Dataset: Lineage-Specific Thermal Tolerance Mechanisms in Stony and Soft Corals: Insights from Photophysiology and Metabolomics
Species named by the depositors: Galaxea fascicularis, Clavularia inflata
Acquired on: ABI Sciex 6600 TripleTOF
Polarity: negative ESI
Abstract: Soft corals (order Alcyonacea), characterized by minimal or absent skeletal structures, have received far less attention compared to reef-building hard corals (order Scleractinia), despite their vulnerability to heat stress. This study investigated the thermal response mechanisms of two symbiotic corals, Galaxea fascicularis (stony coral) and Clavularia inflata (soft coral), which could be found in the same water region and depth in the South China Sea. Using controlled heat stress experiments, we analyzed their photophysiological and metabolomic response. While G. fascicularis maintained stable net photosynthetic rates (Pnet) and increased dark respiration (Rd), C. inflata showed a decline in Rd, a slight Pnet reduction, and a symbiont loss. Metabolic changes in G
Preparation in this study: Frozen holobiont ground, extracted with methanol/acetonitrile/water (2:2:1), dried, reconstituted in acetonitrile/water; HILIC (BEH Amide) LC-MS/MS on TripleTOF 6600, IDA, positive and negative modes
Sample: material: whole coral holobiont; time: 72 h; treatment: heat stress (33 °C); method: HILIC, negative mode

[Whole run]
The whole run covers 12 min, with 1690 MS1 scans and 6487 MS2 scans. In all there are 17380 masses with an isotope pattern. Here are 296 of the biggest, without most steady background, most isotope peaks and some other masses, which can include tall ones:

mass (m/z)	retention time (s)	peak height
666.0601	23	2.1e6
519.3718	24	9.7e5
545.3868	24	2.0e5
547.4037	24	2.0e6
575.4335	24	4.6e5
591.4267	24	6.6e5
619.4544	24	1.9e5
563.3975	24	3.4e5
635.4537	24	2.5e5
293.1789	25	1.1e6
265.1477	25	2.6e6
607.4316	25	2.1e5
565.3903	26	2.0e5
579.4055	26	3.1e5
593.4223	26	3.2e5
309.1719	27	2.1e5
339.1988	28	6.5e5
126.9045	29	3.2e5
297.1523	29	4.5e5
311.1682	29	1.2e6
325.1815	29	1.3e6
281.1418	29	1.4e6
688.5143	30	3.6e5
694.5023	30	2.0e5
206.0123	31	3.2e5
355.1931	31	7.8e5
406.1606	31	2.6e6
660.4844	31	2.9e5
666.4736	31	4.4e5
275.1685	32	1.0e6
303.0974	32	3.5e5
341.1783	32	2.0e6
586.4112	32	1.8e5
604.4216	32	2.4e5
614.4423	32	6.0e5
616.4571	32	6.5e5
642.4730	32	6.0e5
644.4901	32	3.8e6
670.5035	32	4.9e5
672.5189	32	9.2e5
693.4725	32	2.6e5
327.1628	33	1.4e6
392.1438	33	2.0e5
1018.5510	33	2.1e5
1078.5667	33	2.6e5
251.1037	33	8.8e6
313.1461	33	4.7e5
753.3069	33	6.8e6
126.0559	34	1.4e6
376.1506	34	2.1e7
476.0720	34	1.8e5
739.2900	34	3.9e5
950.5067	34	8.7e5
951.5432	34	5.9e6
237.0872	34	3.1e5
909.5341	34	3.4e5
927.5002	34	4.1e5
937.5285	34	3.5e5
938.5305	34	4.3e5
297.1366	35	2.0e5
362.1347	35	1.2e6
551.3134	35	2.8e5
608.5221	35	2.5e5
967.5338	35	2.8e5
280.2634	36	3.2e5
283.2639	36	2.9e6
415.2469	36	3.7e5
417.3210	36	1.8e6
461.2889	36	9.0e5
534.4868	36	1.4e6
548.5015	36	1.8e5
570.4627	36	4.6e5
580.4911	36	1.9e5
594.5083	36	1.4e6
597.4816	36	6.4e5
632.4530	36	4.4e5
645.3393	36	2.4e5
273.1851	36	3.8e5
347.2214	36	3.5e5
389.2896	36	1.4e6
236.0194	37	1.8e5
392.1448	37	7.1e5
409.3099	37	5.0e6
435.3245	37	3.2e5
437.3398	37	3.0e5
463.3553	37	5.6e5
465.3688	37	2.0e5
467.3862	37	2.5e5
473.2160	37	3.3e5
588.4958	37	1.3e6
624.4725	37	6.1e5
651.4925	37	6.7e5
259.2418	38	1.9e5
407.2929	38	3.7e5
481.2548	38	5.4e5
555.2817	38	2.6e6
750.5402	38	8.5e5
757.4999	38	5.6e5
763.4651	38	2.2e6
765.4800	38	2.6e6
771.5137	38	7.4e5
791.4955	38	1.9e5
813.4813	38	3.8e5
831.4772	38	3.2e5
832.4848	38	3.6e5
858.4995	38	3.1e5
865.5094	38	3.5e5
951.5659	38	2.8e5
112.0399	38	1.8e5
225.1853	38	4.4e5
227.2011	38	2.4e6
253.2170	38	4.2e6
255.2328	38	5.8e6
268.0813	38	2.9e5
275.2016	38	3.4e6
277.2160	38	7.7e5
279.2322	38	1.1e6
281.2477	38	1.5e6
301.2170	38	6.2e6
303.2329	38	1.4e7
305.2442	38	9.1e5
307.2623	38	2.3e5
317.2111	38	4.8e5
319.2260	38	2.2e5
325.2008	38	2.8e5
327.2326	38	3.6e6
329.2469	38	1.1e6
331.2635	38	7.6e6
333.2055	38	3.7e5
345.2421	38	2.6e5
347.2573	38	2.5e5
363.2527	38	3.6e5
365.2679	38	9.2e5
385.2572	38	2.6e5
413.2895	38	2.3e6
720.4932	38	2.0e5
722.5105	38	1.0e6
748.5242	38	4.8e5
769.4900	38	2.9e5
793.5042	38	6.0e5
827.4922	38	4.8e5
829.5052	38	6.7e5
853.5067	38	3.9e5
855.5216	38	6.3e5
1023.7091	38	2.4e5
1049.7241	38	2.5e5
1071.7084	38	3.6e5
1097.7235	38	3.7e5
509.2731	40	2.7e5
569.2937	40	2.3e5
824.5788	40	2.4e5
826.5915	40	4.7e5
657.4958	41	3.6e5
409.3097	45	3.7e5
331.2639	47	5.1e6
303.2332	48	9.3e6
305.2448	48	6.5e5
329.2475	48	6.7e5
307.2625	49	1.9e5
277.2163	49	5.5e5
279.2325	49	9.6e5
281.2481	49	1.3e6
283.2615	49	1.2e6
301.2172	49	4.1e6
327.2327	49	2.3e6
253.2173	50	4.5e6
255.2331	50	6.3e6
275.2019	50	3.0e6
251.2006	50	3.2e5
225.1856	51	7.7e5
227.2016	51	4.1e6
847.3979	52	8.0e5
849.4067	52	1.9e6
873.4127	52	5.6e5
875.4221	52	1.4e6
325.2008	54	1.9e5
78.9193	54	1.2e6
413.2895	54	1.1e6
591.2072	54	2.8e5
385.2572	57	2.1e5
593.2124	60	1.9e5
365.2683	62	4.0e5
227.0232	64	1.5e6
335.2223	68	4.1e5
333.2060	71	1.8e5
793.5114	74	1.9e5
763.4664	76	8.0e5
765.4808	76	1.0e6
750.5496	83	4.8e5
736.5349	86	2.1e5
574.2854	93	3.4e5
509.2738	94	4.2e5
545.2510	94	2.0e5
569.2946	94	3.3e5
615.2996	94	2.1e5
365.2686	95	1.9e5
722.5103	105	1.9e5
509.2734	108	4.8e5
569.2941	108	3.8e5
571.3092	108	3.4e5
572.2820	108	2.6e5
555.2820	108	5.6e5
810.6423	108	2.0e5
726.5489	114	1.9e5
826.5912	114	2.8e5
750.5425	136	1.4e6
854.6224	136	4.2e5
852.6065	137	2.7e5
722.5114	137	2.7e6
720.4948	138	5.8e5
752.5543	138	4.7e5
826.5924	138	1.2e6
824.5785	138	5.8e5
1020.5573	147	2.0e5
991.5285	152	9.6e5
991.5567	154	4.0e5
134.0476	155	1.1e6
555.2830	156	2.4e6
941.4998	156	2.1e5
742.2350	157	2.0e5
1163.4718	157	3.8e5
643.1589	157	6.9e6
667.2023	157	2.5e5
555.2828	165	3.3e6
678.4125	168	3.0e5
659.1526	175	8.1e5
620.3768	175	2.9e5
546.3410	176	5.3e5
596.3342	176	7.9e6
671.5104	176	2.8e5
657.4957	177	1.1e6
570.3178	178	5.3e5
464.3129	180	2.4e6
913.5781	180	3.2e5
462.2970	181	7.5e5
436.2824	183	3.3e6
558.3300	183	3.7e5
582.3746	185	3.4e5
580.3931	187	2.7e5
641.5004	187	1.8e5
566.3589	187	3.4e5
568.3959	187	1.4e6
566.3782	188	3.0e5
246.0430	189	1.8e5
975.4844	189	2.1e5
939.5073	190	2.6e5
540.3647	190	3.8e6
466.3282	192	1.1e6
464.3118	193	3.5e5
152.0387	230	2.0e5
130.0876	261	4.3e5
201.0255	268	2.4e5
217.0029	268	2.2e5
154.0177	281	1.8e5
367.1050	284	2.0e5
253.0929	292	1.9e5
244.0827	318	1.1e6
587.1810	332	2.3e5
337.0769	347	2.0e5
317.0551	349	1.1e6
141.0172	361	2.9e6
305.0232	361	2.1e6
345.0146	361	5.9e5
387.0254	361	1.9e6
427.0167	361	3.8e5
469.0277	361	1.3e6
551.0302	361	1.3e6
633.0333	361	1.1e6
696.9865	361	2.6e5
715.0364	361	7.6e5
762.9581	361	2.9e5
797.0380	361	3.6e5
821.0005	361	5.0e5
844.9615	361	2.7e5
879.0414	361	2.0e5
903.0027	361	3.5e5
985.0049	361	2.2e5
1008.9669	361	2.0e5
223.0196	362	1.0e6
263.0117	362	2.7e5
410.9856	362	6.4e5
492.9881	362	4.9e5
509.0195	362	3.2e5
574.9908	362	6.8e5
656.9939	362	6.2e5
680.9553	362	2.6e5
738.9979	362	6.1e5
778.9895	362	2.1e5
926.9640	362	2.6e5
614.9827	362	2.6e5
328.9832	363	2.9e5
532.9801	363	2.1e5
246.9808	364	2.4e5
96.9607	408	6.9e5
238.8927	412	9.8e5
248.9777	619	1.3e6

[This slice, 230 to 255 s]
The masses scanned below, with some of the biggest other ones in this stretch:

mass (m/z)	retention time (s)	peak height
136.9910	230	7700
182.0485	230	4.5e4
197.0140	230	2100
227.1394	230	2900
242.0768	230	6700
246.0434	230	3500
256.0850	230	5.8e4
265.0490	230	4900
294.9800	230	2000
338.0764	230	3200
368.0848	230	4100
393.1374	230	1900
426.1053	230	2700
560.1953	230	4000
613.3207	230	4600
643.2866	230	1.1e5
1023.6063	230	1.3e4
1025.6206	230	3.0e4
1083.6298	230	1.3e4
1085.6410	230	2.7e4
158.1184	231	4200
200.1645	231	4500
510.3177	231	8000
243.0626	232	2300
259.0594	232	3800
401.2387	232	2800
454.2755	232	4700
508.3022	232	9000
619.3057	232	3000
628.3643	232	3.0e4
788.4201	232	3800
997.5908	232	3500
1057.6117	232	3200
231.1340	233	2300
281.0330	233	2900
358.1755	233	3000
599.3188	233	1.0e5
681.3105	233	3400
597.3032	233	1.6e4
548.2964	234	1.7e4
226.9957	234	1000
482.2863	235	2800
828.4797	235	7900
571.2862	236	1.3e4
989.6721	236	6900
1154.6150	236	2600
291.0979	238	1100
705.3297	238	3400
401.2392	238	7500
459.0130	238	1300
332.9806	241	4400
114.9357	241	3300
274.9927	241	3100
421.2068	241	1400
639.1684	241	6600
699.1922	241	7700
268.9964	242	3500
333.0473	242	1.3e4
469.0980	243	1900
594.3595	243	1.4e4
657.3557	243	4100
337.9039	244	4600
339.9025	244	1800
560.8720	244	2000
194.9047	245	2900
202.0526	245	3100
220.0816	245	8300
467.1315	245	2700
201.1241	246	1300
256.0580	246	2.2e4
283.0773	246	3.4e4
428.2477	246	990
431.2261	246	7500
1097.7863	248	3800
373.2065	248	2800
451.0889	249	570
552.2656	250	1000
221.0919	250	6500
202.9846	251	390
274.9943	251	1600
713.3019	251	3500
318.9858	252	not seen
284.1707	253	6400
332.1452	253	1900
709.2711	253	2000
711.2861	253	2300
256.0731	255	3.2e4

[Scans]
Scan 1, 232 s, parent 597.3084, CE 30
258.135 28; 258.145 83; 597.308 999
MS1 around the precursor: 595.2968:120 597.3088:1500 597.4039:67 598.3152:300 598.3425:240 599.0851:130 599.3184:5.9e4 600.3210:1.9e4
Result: Tentatively the lipid LPI 18:1 (C27H51O12P, [M-H]-). A better scan would help confirm this.

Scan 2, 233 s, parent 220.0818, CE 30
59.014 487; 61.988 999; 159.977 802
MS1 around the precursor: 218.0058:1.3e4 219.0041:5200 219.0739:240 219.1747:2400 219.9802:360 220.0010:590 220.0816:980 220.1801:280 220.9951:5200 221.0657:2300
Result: Ion formula probably C8H14NO6-. The spectrum may be mixed.
Peaks: 59.014 = C2H3O2-

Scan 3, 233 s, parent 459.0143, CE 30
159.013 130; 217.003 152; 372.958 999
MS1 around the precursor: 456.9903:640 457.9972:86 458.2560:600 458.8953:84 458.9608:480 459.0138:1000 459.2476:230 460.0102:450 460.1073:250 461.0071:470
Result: Likely inorganic or metal-containing ion.

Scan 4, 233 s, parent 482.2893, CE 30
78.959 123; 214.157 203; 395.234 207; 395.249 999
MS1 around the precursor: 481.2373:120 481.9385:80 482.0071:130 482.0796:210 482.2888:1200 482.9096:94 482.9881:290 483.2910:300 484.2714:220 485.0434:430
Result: Ion formula probably C22H45NO8P-. A better scan would help confirm this.

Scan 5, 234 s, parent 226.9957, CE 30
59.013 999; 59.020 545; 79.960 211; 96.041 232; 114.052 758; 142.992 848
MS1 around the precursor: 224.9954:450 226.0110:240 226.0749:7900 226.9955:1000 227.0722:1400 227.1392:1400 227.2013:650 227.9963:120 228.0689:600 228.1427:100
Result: Ion formula probably C6H8ClO7-. Another ion of the same compound would help confirm this. The spectrum may be mixed.

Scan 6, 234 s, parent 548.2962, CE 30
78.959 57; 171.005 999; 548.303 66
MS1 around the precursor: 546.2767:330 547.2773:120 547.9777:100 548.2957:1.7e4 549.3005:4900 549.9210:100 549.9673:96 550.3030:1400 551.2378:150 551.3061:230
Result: Tentatively the lipid LPS 20:2 (C26H48NO9P, [M-H]-).
Peaks: 78.959 = O3P-; 171.005 = C3H8O6P-; 548.303 = C26H47NO9P- (precursor)

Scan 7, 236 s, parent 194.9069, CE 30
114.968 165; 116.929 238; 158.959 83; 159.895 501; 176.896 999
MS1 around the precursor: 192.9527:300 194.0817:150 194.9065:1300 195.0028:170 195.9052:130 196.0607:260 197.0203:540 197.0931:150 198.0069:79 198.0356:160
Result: Likely inorganic or metal-containing ion.

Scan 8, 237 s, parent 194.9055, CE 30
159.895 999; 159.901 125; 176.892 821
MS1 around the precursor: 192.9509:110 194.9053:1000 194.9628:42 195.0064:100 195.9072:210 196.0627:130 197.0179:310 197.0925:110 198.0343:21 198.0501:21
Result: Likely inorganic or metal-containing ion.

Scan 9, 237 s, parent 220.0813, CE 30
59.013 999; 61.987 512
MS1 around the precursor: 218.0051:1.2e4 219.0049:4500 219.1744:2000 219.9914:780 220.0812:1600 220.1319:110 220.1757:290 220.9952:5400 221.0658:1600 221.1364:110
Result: Ion formula probably C8H14NO6-.
Peaks: 59.013 = C2H3O2-

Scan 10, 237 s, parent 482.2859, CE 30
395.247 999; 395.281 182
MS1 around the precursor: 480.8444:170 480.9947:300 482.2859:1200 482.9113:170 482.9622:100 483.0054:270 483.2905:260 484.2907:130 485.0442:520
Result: Ion formula probably C22H45NO8P-. A better scan would help confirm this.

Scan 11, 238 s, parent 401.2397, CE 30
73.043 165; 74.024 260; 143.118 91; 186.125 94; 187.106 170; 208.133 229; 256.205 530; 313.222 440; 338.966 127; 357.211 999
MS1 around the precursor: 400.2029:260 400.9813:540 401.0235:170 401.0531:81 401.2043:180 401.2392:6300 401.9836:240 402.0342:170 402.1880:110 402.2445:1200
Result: C18H33N4O6-; most likely C18H34N4O6 as [M-H]-. No structure assigned. A better scan would help confirm this.
Peaks: 74.024 = C2H4NO2-; 143.118 = C7H15N2O-; 186.125 = C8H16N3O2-; 187.106 = C8H15N2O3-; 208.133 = C12H18NO2-; 256.205 = C13H26N3O2-; 313.222 = C15H29N4O3- (C3H4O3 lost); 357.211 = C16H29N4O5- (C2H4O lost)

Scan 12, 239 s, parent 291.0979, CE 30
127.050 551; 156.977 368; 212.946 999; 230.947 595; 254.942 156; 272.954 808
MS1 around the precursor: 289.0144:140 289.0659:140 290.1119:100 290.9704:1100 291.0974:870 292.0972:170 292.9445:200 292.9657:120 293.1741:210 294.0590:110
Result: Ion formula probably C14H15N2O5-. Much of the strong signal is not assigned to this ion. The spectrum may be mixed.

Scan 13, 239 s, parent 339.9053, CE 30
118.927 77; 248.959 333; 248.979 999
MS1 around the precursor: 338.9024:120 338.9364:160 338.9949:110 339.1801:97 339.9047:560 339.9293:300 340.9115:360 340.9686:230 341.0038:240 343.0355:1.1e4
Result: Likely inorganic or metal-containing ion. A better scan would help confirm this.

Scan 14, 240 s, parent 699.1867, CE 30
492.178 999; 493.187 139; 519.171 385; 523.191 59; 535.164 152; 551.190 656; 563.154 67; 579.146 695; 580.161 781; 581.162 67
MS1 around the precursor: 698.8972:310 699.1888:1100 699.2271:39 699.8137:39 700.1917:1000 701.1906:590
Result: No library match. Formula: undetermined.

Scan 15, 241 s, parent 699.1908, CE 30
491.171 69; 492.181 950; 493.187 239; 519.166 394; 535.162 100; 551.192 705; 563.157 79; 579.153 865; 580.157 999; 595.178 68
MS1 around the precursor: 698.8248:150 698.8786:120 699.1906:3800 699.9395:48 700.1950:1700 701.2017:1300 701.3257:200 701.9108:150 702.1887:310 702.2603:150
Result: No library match. Ranked ion formulas (unconfirmed): C34H35O16- 0.40.

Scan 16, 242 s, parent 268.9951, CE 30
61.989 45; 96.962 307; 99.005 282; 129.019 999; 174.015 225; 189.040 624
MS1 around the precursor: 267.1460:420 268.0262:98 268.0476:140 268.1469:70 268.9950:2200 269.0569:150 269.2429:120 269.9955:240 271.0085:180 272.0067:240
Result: C7H9O9S-; most likely C7H10O9S as [M-H]-. No structure assigned.
Peaks: 129.019 = C5H5O4-; 189.040 = C7H9O6- (SO3 lost)
Ranked candidates for C7H10O9S [M-H]-: 0.13 COC1=C(OS(=O)(=O)O)C(=O)OC1C(O)CO (in silico); 0.08 COC1=C(OS(=O)(=O)O)C(C(O)CO)OC1=O (in silico); 0.79 other

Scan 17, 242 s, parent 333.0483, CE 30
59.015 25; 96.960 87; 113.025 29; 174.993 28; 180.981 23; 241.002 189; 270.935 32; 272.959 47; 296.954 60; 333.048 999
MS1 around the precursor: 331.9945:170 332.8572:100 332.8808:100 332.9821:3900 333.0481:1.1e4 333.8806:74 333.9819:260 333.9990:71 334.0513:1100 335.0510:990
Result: Ion formula probably C9H17O11S-.
Peaks: 59.015 = C2H3O2-; 96.960 = HO4S-; 113.025 = C5H5O3-; 174.993 = C2H7O7S-; 180.981 = C4H5O6S-; 241.002 = C6H9O8S- (C3H8O3 lost); 333.048 = C9H17O11S- (precursor)
Ranked candidates for C9H18O11S [M-H]-: 0.06 O=S(=O)(O)C1(O)C(O)C(CO)OC(OCC(O)CO)C1O; 0.06 O=S(=O)(O)OC1C(O)C(CO)OC(OCC(O)CO)C1O (in silico); 0.05 O=S(=O)(O)OC1C(O)C(CO)OC(OC(CO)CO)C1O (in silico); 0.83 other

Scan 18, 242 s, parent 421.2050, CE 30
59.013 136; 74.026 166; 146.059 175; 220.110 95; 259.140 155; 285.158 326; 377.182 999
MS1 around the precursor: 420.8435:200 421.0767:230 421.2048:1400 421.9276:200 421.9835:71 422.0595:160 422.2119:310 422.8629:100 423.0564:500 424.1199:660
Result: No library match. Formula: undetermined. Small ions: 74.026 C2H4NO2-, 59.013 C2H3O2-. Possible markers: 74.026 (glycinate).

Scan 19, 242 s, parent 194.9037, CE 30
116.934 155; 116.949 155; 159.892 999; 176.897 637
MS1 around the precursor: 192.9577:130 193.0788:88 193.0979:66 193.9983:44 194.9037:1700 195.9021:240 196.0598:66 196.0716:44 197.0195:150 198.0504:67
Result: Likely inorganic or metal-containing ion.

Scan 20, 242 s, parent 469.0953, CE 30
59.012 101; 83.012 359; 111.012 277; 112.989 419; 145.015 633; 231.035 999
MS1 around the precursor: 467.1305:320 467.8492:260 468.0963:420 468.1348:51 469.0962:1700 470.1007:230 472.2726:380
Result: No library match. Ranked ion formulas (unconfirmed): C24H21O8S- 0.19. Small ions: 59.012 C2H3O2-.

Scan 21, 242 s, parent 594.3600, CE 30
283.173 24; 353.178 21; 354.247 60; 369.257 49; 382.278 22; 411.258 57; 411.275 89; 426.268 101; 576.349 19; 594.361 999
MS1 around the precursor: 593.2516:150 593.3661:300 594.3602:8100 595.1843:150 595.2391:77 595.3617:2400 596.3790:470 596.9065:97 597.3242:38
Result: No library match. Formula: undetermined. Neutral losses: H2O to 576.349.

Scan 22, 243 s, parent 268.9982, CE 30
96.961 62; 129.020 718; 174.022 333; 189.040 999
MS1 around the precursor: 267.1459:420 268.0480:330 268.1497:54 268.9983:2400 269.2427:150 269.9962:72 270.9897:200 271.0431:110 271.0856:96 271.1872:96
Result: C7H9O9S-; most likely C7H10O9S as [M-H]-. No structure assigned.
Peaks: 96.961 = HO4S-; 129.020 = C5H5O4-; 189.040 = C7H9O6- (SO3 lost)
Ranked candidates for C7H10O9S [M-H]-: 0.13 COC1=C(OS(=O)(=O)O)C(=O)OC1C(O)CO (in silico); 0.08 COC1=C(OS(=O)(=O)O)C(C(O)CO)OC1=O (in silico); 0.79 other

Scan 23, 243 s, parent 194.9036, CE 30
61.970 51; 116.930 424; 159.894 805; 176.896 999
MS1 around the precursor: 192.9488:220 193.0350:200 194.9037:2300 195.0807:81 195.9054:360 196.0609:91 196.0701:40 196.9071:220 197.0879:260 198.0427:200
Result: Likely inorganic or metal-containing ion.

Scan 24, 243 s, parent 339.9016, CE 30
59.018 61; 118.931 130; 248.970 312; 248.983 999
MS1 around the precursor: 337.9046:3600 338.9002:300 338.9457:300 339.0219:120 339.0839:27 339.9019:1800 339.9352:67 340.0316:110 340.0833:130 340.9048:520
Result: Likely inorganic or metal-containing ion. A better scan would help confirm this.

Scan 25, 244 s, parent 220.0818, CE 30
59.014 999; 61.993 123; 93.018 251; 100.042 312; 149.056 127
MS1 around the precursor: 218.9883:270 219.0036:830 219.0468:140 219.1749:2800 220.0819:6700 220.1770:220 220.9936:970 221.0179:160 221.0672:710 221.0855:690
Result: C8H14NO6-; most likely C8H15NO6 as [M-H]-. No structure assigned.
Peaks: 59.014 = C2H3O2-; 93.018 = C2H5O4-

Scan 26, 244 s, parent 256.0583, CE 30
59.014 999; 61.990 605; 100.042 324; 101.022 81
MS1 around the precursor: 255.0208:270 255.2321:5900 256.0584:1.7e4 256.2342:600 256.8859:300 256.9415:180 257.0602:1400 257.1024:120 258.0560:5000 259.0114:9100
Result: Elutes with scan 25, and the two masses fit one molecule, C8H15NO6, as [M-H]- there and [M+Cl]- here. That would make the ion C8H15ClNO6-.
Peaks: 59.014 = C2H3O2-; 100.042 = C4H6NO2-

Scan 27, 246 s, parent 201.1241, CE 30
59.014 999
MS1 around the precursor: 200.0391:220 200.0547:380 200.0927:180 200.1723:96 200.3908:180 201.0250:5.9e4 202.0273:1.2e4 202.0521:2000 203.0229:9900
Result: Ion formula probably C9H17N2O3-. A better scan would help confirm this. The spectrum may be mixed.
Peaks: 59.014 = C2H3O2-

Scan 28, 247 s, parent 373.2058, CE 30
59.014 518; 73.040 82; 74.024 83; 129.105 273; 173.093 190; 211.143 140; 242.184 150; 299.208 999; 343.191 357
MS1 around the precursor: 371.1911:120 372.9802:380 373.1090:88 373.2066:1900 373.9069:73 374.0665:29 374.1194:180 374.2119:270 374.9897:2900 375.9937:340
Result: Ion formula probably C16H29N4O6-.
Peaks: 59.014 = C2H3O2-; 73.040 = C2H5N2O-; 74.024 = C2H4NO2-; 129.105 = C6H13N2O-; 173.093 = C7H13N2O3-; 299.208 = C14H27N4O3- (C2H2O3 lost)

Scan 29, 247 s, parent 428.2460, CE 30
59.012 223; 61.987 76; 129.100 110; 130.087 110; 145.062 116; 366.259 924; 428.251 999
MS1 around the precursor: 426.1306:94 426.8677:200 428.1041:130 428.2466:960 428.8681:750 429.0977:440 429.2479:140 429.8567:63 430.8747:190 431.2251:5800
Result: Ion formula probably C21H39N3O2PS-. A better scan would help confirm this.

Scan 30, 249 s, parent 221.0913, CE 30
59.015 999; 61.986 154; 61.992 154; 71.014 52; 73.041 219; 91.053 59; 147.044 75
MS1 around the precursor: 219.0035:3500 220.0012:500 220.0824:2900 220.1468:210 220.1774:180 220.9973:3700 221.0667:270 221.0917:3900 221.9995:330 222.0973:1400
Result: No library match. Formula: undetermined. Small ions: 73.041 C2H5N2O-, 71.014 C3H3O2-, 59.015 C2H3O2-. The spectrum may be mixed.

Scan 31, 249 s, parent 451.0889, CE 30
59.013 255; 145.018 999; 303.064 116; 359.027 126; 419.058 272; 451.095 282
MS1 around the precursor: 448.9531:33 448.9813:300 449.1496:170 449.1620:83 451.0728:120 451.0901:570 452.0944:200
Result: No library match. Ranked ion formulas (unconfirmed): C21H15N4O8- 0.13. Small ions: 59.013 C2H3O2-.

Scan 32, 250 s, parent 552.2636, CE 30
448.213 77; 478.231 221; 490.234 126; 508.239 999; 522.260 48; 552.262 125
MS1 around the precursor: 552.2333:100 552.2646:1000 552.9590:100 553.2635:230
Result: C25H38N5O9-; most likely C25H39N5O9 as [M-H]-. No structure assigned.
Peaks: 448.213 = C22H30N3O7-; 478.231 = C22H32N5O7- (C3H6O2 lost); 490.234 = C23H32N5O7- (C2H6O2 lost); 508.239 = C23H34N5O8- (C2H4O lost); 522.260 = C24H36N5O8- (CH2O lost); 552.262 = C25H38N5O9- (precursor)
Ranked candidates for C25H39N5O9 [M-H]-: 0.13 CC(C)CC(NC(=O)C(NC(=O)C(Cc1ccc(O)cc1)NC(=O)C(N)CO)C(C)O)C(=O)NC(C)C(=O)O; 0.87 other

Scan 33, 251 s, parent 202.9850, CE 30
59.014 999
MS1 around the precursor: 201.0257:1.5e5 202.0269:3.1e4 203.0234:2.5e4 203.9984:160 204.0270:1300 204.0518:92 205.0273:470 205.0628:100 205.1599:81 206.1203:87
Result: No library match. Ranked ion formulas (unconfirmed): C6H4ClN2O4- 0.28. Small ions: 59.014 C2H3O2-. The spectrum may be mixed.

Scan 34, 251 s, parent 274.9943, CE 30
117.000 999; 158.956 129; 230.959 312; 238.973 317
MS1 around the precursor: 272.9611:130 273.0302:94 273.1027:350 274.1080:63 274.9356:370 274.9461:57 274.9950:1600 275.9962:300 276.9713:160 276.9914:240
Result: Likely inorganic or metal-containing ion. A better scan would help confirm this.

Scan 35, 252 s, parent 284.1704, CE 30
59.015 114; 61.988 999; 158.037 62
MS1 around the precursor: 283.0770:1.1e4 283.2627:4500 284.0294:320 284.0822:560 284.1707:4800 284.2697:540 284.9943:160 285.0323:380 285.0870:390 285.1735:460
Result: Ion formula probably C11H26NO7-.
Peaks: 59.015 = C2H3O2-

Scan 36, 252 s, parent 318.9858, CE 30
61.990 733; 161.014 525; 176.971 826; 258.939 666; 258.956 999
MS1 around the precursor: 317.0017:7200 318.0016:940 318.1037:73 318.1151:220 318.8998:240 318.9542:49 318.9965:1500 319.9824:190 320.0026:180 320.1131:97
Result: Likely inorganic or metal-containing ion. A better scan would help confirm this.

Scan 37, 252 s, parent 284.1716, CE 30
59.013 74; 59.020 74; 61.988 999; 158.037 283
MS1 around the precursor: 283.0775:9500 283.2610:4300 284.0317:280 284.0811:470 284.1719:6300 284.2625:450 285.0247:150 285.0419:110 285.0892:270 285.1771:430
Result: Ion formula probably C11H26NO7-.
Peaks: 59.013 = C2H3O2-

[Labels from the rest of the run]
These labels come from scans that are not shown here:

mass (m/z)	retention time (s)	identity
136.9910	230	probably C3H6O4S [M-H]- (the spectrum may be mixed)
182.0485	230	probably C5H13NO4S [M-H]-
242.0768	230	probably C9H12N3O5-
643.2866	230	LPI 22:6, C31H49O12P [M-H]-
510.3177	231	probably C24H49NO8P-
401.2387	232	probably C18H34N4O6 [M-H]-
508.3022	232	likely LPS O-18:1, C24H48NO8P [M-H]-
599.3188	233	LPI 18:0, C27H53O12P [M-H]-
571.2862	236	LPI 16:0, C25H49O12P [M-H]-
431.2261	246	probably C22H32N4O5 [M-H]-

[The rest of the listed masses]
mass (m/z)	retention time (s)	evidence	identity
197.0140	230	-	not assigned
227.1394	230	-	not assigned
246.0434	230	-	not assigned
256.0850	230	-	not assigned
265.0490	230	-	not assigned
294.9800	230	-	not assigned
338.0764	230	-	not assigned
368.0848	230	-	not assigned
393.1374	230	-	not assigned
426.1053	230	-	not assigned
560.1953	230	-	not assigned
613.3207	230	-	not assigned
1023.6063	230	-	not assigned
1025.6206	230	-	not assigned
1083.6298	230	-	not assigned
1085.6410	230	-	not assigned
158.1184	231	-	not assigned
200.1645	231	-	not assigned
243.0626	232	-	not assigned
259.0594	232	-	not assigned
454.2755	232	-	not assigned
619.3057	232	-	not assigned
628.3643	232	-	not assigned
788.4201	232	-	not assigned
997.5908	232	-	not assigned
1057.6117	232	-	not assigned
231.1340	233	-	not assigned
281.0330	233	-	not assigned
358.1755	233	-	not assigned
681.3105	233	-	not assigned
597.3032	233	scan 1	tentatively LPI 18:1, C27H51O12P [M-H]-
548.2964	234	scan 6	tentatively LPS 20:2, C26H48NO9P [M-H]-
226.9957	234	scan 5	tentatively C6H8ClO7- (the spectrum may be mixed)
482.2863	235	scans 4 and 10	tentatively C22H45NO8P-
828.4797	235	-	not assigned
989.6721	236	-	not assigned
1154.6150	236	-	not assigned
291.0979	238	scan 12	tentatively C14H15N2O5- (the spectrum may be mixed)
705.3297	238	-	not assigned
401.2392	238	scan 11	probably C18H34N4O6 [M-H]-
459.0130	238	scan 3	probably an inorganic or metal-containing ion
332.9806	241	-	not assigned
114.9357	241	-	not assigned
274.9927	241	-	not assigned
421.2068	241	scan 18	not assigned
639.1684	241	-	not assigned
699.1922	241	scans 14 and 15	not assigned
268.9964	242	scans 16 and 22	probably C7H10O9S [M-H]-
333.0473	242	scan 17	tentatively C9H17O11S-
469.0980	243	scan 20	not assigned
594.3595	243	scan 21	not assigned
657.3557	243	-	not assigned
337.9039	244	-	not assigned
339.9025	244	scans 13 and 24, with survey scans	probably an isotope peak of 337.9039
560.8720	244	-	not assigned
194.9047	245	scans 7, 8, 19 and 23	probably an inorganic or metal-containing ion
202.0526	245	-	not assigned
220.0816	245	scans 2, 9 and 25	probably C8H15NO6 [M-H]-
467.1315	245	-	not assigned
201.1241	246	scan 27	tentatively C9H17N2O3- (the spectrum may be mixed)
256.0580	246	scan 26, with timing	probably [M+Cl]- of the molecule that gives 220.0816 (C8H15NO6)
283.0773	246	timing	probably [M+NO3]- of the molecule that gives 220.0816 (C8H15NO6)
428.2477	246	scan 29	tentatively C21H39N3O2PS-
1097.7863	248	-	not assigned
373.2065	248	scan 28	tentatively C16H29N4O6-
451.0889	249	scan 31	not assigned
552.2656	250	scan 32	probably C25H39N5O9 [M-H]-
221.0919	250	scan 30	not assigned
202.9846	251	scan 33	not assigned
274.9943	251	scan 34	probably an inorganic or metal-containing ion
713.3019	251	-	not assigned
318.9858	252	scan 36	probably an inorganic or metal-containing ion (not in the survey scan, so doubtful)
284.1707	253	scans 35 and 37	tentatively C11H26NO7-
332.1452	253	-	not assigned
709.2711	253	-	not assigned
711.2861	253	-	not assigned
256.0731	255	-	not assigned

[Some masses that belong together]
- At 245 s, 3 masses probably come from one molecule, C8H15NO6: 220.0816 [M-H]-, 256.0580 [M+Cl]- and 283.0773 [M+NO3]-.